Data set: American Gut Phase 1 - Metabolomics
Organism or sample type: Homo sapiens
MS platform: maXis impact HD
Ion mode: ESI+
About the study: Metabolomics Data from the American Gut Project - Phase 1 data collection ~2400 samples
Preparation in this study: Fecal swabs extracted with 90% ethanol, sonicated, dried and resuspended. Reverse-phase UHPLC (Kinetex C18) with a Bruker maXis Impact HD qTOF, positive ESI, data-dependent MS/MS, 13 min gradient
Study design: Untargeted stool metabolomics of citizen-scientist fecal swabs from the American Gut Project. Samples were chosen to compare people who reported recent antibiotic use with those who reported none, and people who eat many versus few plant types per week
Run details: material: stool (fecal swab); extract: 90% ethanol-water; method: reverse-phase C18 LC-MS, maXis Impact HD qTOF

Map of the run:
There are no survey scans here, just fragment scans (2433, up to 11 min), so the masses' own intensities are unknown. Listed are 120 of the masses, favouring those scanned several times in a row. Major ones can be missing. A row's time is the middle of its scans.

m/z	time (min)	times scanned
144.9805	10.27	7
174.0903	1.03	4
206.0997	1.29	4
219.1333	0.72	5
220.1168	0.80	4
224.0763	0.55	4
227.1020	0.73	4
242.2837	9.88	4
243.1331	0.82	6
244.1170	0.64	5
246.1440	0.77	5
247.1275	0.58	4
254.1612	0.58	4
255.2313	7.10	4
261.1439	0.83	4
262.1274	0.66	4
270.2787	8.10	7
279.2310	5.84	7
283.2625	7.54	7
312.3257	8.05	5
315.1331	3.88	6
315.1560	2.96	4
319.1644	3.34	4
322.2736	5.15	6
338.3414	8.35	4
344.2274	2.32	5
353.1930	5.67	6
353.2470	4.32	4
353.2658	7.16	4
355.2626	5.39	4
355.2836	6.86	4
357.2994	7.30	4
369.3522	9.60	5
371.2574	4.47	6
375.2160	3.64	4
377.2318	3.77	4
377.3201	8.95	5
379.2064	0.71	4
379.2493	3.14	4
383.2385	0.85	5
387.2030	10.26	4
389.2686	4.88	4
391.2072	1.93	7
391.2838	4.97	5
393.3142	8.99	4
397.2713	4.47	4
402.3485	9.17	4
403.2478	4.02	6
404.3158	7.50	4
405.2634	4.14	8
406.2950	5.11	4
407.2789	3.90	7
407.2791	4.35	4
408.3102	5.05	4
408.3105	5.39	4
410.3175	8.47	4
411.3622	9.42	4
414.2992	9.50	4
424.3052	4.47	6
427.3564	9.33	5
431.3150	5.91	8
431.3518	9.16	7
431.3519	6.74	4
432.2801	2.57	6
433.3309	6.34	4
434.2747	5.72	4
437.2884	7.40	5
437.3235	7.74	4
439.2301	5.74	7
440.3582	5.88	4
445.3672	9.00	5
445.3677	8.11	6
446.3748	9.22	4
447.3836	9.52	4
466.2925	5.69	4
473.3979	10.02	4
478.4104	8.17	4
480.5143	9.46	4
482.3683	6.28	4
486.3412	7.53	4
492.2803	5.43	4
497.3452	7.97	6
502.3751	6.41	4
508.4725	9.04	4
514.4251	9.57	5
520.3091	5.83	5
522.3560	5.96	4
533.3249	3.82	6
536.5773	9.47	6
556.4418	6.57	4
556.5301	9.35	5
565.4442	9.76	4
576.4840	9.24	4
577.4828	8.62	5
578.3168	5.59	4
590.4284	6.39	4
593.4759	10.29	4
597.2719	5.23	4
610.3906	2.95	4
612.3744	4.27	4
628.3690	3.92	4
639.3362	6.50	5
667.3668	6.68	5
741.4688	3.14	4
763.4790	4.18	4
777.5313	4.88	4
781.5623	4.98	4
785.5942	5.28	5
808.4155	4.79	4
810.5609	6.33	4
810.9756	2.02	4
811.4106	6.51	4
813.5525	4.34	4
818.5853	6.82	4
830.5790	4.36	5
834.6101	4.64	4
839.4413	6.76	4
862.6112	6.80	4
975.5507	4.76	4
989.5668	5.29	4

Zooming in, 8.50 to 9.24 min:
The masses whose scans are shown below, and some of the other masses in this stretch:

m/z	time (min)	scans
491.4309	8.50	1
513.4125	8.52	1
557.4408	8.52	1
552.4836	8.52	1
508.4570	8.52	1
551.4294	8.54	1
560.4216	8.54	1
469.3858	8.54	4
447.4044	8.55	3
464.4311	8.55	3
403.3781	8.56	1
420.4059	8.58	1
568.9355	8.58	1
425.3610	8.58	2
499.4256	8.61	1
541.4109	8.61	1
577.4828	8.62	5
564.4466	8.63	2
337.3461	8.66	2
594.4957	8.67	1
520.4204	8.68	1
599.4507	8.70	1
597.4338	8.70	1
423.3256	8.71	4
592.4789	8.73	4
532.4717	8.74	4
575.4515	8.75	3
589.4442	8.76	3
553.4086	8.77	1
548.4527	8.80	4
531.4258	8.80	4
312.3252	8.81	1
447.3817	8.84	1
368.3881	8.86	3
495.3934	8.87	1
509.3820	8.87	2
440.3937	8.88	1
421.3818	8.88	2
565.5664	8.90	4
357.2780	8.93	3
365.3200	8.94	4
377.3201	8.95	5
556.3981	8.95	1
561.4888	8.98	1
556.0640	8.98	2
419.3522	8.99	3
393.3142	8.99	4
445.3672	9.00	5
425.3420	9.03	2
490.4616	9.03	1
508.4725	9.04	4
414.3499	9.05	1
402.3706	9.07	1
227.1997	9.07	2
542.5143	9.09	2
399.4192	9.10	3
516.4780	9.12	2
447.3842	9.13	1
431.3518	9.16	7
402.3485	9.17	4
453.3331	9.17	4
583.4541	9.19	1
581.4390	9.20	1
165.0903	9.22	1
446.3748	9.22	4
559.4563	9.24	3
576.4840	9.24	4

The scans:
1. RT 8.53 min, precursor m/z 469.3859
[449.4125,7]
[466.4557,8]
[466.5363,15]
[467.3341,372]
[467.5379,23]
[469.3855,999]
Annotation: Ion formula probably C26H54NaO5+. Another ion of the same compound would help confirm this.

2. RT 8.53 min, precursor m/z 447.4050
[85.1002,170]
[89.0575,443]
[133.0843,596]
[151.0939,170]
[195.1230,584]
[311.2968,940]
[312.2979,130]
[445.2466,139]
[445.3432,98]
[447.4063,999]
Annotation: Low-mass fragments fit 85.1002 C6H13+.

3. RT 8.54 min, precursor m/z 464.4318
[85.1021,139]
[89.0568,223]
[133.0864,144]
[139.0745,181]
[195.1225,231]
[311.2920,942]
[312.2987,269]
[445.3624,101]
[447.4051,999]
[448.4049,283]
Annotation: Ion formula probably C26H58NO5+. Another ion of the same compound would help confirm this.

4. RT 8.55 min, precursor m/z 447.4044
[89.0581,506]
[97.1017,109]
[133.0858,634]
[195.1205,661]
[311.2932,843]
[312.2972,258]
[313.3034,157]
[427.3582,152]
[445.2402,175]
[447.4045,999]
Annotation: Likely formula C26H54O5 ([M+H]+, ion C26H55O5+). This scan alone may not settle the call.
Peak assignments:
- m/z 195.1205 C8H19O5+
- m/z 447.4045 precursor
Structure candidates for C26H54O5 [M+H]+, most likely first:
- 0.28 2-[2-[2-(2-octadecoxyethoxy)ethoxy]ethoxy]ethanol, CCCCCCCCCCCCCCCCCCOCCOCCOCCOCCO
- 0.05 1-[2-[2-[2-(2-hexoxyethoxy)ethoxy]ethoxy]ethoxy]dodecane, CCCCCCCCCCCCOCCOCCOCCOCCOCCCCCC
- 0.04 1-[2-[2-[2-(2-octoxyethoxy)ethoxy]ethoxy]ethoxy]decane, CCCCCCCCCCOCCOCCOCCOCCOCCCCCCCC
- 0.03 1-[2-[2-[2-(2-pentoxyethoxy)ethoxy]ethoxy]ethoxy]tridecane, CCCCCCCCCCCCCOCCOCCOCCOCCOCCCCC
- 0.03 2-[2-[2-[2-(2-heptylundecoxy)ethoxy]ethoxy]ethoxy]ethanol, CCCCCCCCCC(CCCCCCC)COCCOCCOCCOCCO
- 0.57 something else

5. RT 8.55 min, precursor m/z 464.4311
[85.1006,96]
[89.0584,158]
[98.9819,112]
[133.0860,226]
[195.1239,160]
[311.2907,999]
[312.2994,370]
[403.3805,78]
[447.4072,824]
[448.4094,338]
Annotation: Appears at about the same time as scan 4, and together they fit one molecule, C26H54O5, as [M+H]+ there and [M+NH4]+ here. So this ion is probably C26H58NO5+.

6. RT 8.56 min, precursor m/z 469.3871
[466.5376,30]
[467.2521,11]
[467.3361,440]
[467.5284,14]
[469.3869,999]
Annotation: Appears at about the same time as scan 4, and the two masses fit one molecule, C26H54O5, as [M+H]+ there and [M+Na]+ here. So this ion is probably C26H54NaO5+.

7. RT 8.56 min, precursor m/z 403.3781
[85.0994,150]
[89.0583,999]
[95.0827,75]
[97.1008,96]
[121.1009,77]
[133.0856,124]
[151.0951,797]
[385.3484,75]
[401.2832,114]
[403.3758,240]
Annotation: [M+H]+ of C24H50O4; a weak lead is 2-[2-(2-octadecoxyethoxy)ethoxy]ethanol, CCCCCCCCCCCCCCCCCCOCCOCCOCCO or something close to it.
Peak assignments:
- m/z 85.0994 C6H13+
- m/z 97.1008 C7H13+
- m/z 121.1009 C9H13+
- m/z 151.0951 C6H15O4+
- m/z 403.3758 precursor

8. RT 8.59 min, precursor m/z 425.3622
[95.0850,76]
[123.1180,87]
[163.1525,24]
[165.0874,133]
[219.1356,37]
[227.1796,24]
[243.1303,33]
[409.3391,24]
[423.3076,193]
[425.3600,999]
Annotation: Comes out with scan 7, and together they fit one molecule, C24H50O4, as [M+H]+ there and [M+Na]+ here. Going by this scan only: Ion formula probably C26H49O4+. This scan alone may not settle the call.

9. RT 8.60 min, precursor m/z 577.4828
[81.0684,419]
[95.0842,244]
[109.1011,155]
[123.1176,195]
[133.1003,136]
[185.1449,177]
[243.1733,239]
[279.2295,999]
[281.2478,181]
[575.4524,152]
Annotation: Ion formula probably C36H65O5+.
Peak assignments:
- m/z 81.0684 C6H9+
- m/z 95.0842 C7H11+
- m/z 109.1011 C8H13+
- m/z 133.1003 C10H13+
- m/z 243.1733 C17H23O+
- m/z 279.2295 C18H31O2+

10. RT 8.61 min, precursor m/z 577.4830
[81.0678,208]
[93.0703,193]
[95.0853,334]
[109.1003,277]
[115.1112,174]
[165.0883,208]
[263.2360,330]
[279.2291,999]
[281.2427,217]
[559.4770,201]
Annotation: Ion formula probably C36H65O5+.

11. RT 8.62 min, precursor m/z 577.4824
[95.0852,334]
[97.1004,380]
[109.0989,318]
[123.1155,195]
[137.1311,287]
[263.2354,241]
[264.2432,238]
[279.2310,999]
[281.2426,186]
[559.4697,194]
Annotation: Ion formula probably C36H65O5+.
Peak assignments:
- m/z 95.0852 C7H11+
- m/z 97.1004 C7H13+
- m/z 123.1155 C9H15+
- m/z 137.1311 C10H17+
- m/z 263.2354 C18H31O+
- m/z 279.2310 C18H31O2+
- m/z 559.4697 C36H63O4+ loss of H2O

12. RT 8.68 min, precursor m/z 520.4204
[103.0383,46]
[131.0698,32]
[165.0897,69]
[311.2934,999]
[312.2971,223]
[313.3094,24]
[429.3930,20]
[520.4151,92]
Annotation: Likely formula C28H54O7 ([M+NH4]+, ion C28H58NO7+). Class: Carboxylic acids and derivatives.
Peak assignments:
- m/z 103.0383 C4H7O3+
- m/z 165.0897 C10H13O2+
- m/z 311.2934 C20H39O2+
- m/z 520.4151 precursor
Structure candidates for C28H54O7 [M+NH4]+, most likely first:
- 0.18 CCCCCCCCCCCCCCCCCC(=O)OCCOCCOCCOCC(=O)OCC (in silico)
- 0.82 something else

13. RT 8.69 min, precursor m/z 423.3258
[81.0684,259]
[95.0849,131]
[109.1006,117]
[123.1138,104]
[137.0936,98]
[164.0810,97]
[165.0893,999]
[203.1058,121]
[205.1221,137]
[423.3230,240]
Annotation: Ion formula C29H43O2+; adduct and structure open. Class: Prenol lipids.
Peak assignments:
- m/z 81.0684 C6H9+
- m/z 95.0849 C7H11+
- m/z 109.1006 C8H13+
- m/z 165.0893 C10H13O2+
- m/z 203.1058 C13H15O2+
- m/z 205.1221 C13H17O2+
- m/z 423.3230 precursor

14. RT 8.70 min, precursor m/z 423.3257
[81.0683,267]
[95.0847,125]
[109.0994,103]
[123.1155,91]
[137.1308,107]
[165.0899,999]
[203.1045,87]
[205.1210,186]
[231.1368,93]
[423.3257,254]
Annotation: Ion formula C29H43O2+; adduct and structure open. Class: Prenol lipids.
Peak assignments:
- m/z 81.0683 C6H9+
- m/z 95.0847 C7H11+
- m/z 109.0994 C8H13+
- m/z 123.1155 C9H15+
- m/z 137.1308 C10H17+
- m/z 165.0899 C10H13O2+
- m/z 203.1045 C13H15O2+
- m/z 205.1210 C13H17O2+
- m/z 231.1368 C15H19O2+
- m/z 423.3257 precursor

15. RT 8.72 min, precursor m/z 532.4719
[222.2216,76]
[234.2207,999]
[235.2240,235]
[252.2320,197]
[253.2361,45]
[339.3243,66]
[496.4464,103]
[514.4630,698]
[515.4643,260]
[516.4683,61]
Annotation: Likely formula C34H61NO3 ([M+H]+, ion C34H62NO3+).
Peak assignments:
- m/z 222.2216 C15H28N+
- m/z 234.2207 C16H28N+
- m/z 252.2320 C16H30NO+
- m/z 339.3243 C22H43O2+
- m/z 496.4464 C34H58NO+ loss of 2 H2O

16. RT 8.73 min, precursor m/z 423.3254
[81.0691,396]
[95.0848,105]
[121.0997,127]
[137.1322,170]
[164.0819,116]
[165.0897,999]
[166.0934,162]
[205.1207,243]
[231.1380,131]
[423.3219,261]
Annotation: Ion formula C29H43O2+; adduct and structure open. Class: Prenol lipids.
Peak assignments:
- m/z 81.0691 C6H9+
- m/z 95.0848 C7H11+
- m/z 121.0997 C9H13+
- m/z 137.1322 C10H17+
- m/z 164.0819 C10H12O2+•
- m/z 165.0897 C10H13O2+
- m/z 205.1207 C13H17O2+
- m/z 231.1380 C15H19O2+
- m/z 423.3219 precursor

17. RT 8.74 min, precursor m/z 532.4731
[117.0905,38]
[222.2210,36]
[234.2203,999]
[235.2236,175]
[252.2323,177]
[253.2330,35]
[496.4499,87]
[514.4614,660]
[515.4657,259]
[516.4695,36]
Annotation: Likely formula C34H61NO3 ([M+H]+, ion C34H62NO3+).
Peak assignments:
- m/z 234.2203 C16H28N+
- m/z 252.2323 C16H30NO+
- m/z 496.4499 C34H58NO+ loss of 2 H2O
- m/z 514.4614 C34H60NO2+ loss of H2O

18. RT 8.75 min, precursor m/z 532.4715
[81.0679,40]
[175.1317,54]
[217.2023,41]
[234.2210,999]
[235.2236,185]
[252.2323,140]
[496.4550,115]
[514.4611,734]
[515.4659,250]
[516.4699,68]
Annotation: Likely formula C34H61NO3 ([M+H]+, ion C34H62NO3+).
Peak assignments:
- m/z 175.1317 C9H19O3+
- m/z 234.2210 C16H28N+
- m/z 252.2323 C16H30NO+
- m/z 514.4611 C34H60NO2+ loss of H2O

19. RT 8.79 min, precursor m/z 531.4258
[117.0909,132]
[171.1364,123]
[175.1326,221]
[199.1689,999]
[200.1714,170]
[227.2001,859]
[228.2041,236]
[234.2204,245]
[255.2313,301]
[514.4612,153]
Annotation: Ion formula C30H59O7+; adduct and structure open.
Peak assignments:
- m/z 117.0909 C6H13O2+
- m/z 171.1364 C10H19O2+
- m/z 175.1326 C9H19O3+
- m/z 199.1689 C12H23O2+
- m/z 227.2001 C14H27O2+
- m/z 255.2313 C16H31O2+

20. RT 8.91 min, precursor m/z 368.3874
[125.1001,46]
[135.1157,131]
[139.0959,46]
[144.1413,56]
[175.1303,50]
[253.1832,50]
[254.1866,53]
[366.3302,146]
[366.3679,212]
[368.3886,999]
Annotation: Ion formula probably C24H50NO+.

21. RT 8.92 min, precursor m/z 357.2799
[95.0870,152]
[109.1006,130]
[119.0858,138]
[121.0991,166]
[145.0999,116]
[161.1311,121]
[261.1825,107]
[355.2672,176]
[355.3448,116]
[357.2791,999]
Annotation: Ion formula C24H37O2+; adduct and structure open. This scan alone may not settle the call.

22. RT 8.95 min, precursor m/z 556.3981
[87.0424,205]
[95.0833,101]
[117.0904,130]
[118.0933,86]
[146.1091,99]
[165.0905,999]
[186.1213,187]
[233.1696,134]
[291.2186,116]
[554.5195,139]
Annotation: Ion formula probably C34H54NO5+.
Peak assignments:
- m/z 87.0424 C4H7O2+
- m/z 117.0904 C6H13O2+
- m/z 165.0905 C10H13O2+
- m/z 291.2186 C18H29NO2+•
Structure candidates for C34H53NO5 [M+H]+, most likely first:
- 0.21 COc1ccc(CCNC(=O)CCC(C)C2CCC3C4C(O)CC5CC(O)CCC5(C)C4CCC23C)cc1OC
- 0.20 COc1ccc(CCNC(=O)CCC(C)C2CCC3C4CCC5CC(O)CCC5(C)C4CC(O)C23C)cc1OC
- 0.59 something else

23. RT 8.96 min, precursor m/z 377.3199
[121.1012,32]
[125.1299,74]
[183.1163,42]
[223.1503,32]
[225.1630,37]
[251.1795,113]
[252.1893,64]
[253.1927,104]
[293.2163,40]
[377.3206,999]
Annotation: Ion formula probably C28H41+.

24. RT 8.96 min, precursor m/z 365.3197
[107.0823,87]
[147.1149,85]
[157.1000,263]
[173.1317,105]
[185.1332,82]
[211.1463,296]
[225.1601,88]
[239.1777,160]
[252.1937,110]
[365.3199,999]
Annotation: Ion formula probably C27H41+.

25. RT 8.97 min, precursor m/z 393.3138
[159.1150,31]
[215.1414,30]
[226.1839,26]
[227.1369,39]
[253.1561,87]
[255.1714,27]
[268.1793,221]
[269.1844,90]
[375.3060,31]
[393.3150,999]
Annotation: Ion formula probably C28H41O+.
Peak assignments:
- m/z 159.1150 C12H15+
- m/z 215.1414 C15H19O+
- m/z 253.1561 C18H21O+
- m/z 255.1714 C18H23O+
- m/z 268.1793 C19H24O+•
- m/z 393.3150 precursor
Structure candidates for C28H40O [M+H]+, most likely first:
- 0.05 C=C1CCC(O)CC1=CC=C1C=CCC2(C)C1CCC2C(C)C=CC(=C)C(C)C
- 0.04 CC(C)C(C)C=CC(C)C1CCC2C3=CC=C4C=C(O)CCC4(C)C3=CCC21C
- 0.04 C=C(C=CC(C)C1CCC2C3=CC=C4CCCCC4(C)C3CCC21C)C(C)C=O
- 0.87 something else

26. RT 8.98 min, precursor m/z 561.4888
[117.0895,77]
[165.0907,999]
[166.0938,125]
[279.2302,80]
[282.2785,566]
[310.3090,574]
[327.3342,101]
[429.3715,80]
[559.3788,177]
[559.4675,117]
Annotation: Ion formula probably C36H65O4+. This scan alone may not settle the call.

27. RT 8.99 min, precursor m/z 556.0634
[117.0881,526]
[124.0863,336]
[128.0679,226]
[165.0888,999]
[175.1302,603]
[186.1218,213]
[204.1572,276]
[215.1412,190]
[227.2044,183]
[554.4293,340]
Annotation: Not annotated.

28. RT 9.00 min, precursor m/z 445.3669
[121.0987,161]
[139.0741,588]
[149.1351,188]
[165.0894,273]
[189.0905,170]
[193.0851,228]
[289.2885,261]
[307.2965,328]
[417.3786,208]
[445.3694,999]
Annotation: Candidate ion formulas, none certain: C29H49O3+, score 0.90. If C29H49O3+: assigned product ions: 307.2965 C21H39O+, 289.2885 C21H37+, 193.0851 C11H13O3+, 189.0905 C12H13O2+, 165.0894 C10H13O2+, 139.0741 C8H11O2+.

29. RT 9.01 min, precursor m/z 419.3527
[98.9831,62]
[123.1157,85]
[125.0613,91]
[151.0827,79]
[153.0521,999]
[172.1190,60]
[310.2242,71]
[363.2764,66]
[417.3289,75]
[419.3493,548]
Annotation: Ion formula C27H47O3+; adduct and structure open. This scan alone may not settle the call. Much of the strong signal is not assigned to this ion.

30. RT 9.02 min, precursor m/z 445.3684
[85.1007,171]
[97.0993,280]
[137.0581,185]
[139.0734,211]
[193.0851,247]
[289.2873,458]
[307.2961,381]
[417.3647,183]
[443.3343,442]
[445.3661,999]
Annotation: Ion formula probably C29H49O3+.

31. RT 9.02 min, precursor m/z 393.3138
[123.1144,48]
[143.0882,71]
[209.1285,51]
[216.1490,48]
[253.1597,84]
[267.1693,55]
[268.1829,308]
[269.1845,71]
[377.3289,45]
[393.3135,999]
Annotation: Ion formula probably C28H41O+. This scan alone may not settle the call.

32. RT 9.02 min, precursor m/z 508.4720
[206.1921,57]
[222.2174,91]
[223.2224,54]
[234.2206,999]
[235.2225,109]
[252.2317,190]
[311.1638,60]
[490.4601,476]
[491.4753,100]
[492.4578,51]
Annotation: Probably Cer 32:2;O2, C32H61NO3, as [M+H]+.
Peak assignments:
- m/z 234.2206 C16H28N+
- m/z 252.2317 C16H30NO+
- m/z 490.4601 C32H60NO2+ loss of H2O

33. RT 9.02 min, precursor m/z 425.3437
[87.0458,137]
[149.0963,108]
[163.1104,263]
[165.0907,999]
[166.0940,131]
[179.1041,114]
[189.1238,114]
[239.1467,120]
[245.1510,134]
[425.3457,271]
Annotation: Likely formula C29H44O2 ([M+H]+, ion C29H45O2+). Class: Prenol lipids. This scan alone may not settle the call.
Peak assignments:
- m/z 163.1104 C11H15O+
- m/z 165.0907 C10H13O2+
- m/z 179.1041 C11H15O2+
- m/z 245.1510 C16H21O2+
Structure candidates for C29H44O2 [M+H]+, most likely first:
- 0.34 alpha-Tocotrienol, CC(C)=CCCC(C)=CCCC(C)=CCCC1(C)CCc2c(C)c(O)c(C)c(C)c2O1
- 0.05 C=C(C)CCCC(C)=CCCC(C)=CCCC1(C)CCc2c(C)c(O)c(C)c(C)c2O1
- 0.03 CCc1c(O)cc(C)c2c1CCC(C)(CCC=C(C)CCC=C(C)CCC=C(C)C)O2
- 0.03 CC(C)=CCCC(C)=CCCC(C)=CCCC(C)=CCc1c(C)c(O)c(C)c(C)c1O
- 0.55 something else

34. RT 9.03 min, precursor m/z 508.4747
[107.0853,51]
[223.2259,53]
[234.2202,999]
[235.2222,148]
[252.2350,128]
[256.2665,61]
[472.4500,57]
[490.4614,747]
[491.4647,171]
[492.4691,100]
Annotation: Tentatively the lipid Cer 32:2;O2 (C32H61NO3, [M+H]+).
Peak assignments:
- m/z 107.0853 C8H11+
- m/z 234.2202 C16H28N+
- m/z 472.4500 C32H58NO+ loss of 2 H2O
- m/z 490.4614 C32H60NO2+ loss of H2O

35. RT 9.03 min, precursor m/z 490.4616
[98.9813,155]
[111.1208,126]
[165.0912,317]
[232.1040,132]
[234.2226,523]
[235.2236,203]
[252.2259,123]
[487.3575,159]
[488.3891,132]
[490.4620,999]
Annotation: Ion formula probably C32H60NO2+. This scan alone may not settle the call.

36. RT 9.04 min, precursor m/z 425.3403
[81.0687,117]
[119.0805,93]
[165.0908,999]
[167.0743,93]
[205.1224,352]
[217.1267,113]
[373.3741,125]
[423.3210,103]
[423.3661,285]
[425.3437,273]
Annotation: Likely formula C29H44O2 ([M+H]+, ion C29H45O2+). Class: Prenol lipids.
Peak assignments:
- m/z 81.0687 C6H9+
- m/z 165.0908 C10H13O2+
- m/z 205.1224 C13H17O2+
Structure candidates for C29H44O2 [M+H]+, most likely first:
- 0.47 alpha-Tocotrienol, CC(C)=CCCC(C)=CCCC(C)=CCCC1(C)CCc2c(C)c(O)c(C)c(C)c2O1
- 0.07 C=C(C)CCCC(C)=CCCC(C)=CCCC1(C)CCc2c(C)c(O)c(C)c(C)c2O1
- 0.04 CCc1c(O)cc(C)c2c1CCC(C)(CCC=C(C)CCC=C(C)CCC=C(C)C)O2
- 0.04 CC(C)=CCCC(C)=CCCC(C)=CCCC(C)=CCc1c(C)c(O)c(C)c(C)c1O
- 0.38 something else

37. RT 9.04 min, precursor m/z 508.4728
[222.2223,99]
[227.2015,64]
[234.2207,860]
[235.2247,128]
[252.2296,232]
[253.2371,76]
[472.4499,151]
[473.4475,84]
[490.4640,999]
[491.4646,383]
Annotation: Ion formula C32H62NO3+; adduct and structure open. This scan alone may not settle the call.
Peak assignments:
- m/z 234.2207 C16H28N+
- m/z 252.2296 C16H30NO+
- m/z 472.4499 C32H58NO+ loss of 2 H2O

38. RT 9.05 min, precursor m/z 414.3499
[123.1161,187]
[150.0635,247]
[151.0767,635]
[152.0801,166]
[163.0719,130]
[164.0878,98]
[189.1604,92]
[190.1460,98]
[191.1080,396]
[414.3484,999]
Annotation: Low-mass fragments fit 123.1161 C9H15+.

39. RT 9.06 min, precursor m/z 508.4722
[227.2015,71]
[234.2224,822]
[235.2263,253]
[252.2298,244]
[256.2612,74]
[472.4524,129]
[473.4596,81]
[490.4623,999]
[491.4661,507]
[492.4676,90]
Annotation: Ion formula C32H62NO3+; adduct and structure open. This scan alone may not settle the call.

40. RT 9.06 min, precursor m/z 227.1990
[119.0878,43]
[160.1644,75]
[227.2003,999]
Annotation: Ion formula probably C14H27O2+. This scan alone may not settle the call.

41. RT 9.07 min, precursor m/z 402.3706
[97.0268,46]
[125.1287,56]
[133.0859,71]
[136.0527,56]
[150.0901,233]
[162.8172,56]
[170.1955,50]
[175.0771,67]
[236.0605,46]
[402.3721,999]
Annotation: Ion formula probably C27H48NO+. This scan alone may not settle the call.

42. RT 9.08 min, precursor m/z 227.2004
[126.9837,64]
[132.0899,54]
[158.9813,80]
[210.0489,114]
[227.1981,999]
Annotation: Ion formula probably C14H27O2+.

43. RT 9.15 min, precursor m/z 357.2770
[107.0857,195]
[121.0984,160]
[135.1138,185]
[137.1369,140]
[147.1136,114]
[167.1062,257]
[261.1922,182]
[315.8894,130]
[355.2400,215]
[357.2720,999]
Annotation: Low-mass fragments fit 107.0857 C8H11+.

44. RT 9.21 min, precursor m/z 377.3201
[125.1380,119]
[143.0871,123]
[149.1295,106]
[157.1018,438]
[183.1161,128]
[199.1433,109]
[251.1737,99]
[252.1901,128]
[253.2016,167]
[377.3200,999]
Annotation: Ion formula probably C28H41+.

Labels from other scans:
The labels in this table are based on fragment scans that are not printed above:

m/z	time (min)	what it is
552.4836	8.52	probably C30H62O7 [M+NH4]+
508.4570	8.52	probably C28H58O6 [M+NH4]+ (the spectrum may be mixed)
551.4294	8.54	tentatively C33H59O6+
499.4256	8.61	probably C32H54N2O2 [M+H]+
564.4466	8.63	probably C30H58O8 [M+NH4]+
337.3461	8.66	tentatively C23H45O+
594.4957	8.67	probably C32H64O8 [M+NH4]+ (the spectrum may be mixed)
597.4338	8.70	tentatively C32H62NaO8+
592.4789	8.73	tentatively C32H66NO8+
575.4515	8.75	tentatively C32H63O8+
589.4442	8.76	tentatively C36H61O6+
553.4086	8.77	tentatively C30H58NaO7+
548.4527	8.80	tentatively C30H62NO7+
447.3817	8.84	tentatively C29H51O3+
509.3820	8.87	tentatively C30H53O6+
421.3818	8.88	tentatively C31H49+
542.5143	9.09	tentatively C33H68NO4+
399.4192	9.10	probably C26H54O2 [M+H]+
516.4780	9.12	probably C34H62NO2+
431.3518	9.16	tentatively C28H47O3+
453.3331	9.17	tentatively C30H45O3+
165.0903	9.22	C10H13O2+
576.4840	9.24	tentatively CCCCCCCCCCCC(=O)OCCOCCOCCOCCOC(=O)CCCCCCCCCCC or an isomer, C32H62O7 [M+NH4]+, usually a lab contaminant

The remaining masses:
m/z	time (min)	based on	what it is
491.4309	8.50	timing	probably [M+H]+ of the molecule that gives 508.4570 (C28H58O6)
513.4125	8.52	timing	probably [M+Na]+ of the molecule that gives 508.4570 (C28H58O6)
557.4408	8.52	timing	probably [M+Na]+ of the molecule that gives 552.4836 (C30H62O7)
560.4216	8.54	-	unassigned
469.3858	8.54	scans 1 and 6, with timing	probably [M+Na]+ of the molecule that gives 447.4044 (C26H54O5)
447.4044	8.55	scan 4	probably C26H54O5 [M+H]+
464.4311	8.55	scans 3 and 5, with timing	probably [M+NH4]+ of the molecule that gives 447.4044 (C26H54O5)
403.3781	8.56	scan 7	tentatively 2-[2-(2-octadecoxyethoxy)ethoxy]ethanol or an isomer, C24H50O4 [M+H]+, usually a lab contaminant
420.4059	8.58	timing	probably [M+NH4]+ of the molecule that gives 403.3781 (tentatively 2-[2-(2-octadecoxyethoxy)ethoxy]ethanol or an isomer), usually a lab contaminant
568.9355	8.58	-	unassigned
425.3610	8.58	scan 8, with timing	tentatively C26H49O4+, though it may just be [M+Na]+ of the molecule that gives 403.3781 (tentatively 2-[2-(2-octadecoxyethoxy)ethoxy]ethanol or an isomer), usually a lab contaminant
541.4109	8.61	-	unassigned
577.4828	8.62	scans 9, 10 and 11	tentatively C36H65O5+
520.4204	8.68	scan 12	probably C28H54O7 [M+NH4]+
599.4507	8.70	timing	probably [M+Na]+ of the molecule that gives 594.4957 (C32H64O8)
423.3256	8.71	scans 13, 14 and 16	C29H43O2+
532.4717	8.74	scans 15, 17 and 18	probably C34H61NO3 [M+H]+
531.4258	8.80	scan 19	C30H59O7+
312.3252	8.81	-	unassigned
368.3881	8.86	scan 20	tentatively C24H50NO+
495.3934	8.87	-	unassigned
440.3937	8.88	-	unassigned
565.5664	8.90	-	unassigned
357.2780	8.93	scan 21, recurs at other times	probably C24H37O2+ (perhaps background, or a peak's tail)
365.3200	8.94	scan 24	tentatively C27H41+
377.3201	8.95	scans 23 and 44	tentatively C28H41+
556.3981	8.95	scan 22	tentatively C34H54NO5+
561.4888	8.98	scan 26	tentatively C36H65O4+
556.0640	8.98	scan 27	unassigned
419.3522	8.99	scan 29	probably C27H47O3+ (the spectrum may be mixed)
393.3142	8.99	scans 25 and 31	tentatively C28H41O+
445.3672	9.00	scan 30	tentatively C29H49O3+
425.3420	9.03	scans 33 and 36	probably C29H44O2 [M+H]+
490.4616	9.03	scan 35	tentatively C32H60NO2+
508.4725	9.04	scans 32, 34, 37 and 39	likely Cer 32:2;O2, C32H61NO3 [M+H]+
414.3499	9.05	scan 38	unassigned
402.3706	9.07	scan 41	tentatively C27H48NO+
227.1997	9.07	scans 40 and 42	tentatively C14H27O2+
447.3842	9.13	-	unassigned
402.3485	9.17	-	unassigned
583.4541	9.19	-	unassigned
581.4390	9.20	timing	probably [M+Na]+ of the molecule that gives 576.4840 (C32H62O7), usually a lab contaminant
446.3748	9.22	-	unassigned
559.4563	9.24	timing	probably [M+H]+ of the molecule that gives 576.4840 (C32H62O7), usually a lab contaminant

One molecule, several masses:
- At 8.52 min, 2 masses probably come from one molecule, C30H62O7: 552.4836 [M+NH4]+ and 557.4408 [M+Na]+.
- At 8.52 min, 3 masses probably come from one molecule, C28H58O6: 508.4570 [M+NH4]+, 491.4309 [M+H]+ and 513.4125 [M+Na]+.
- At 8.55 min, 3 masses probably come from one molecule, C26H54O5: 447.4044 [M+H]+, 469.3858 [M+Na]+ and 464.4311 [M+NH4]+.
- At 8.56 min, 2 masses probably come from one molecule, tentatively 2-[2-(2-octadecoxyethoxy)ethoxy]ethanol or an isomer (C24H50O4), usually a lab contaminant: 403.3781 [M+H]+ and 420.4059 [M+NH4]+.
- At 8.67 min, 2 masses probably come from one molecule, C32H64O8: 594.4957 [M+NH4]+ and 599.4507 [M+Na]+.
- At 9.24 min, 3 masses probably come from one molecule, tentatively CCCCCCCCCCCC(=O)OCCOCCOCCOCCOC(=O)CCCCCCCCCCC or an isomer (C32H62O7), usually a lab contaminant: 576.4840 [M+NH4]+, 559.4563 [M+H]+ and 581.4390 [M+Na]+.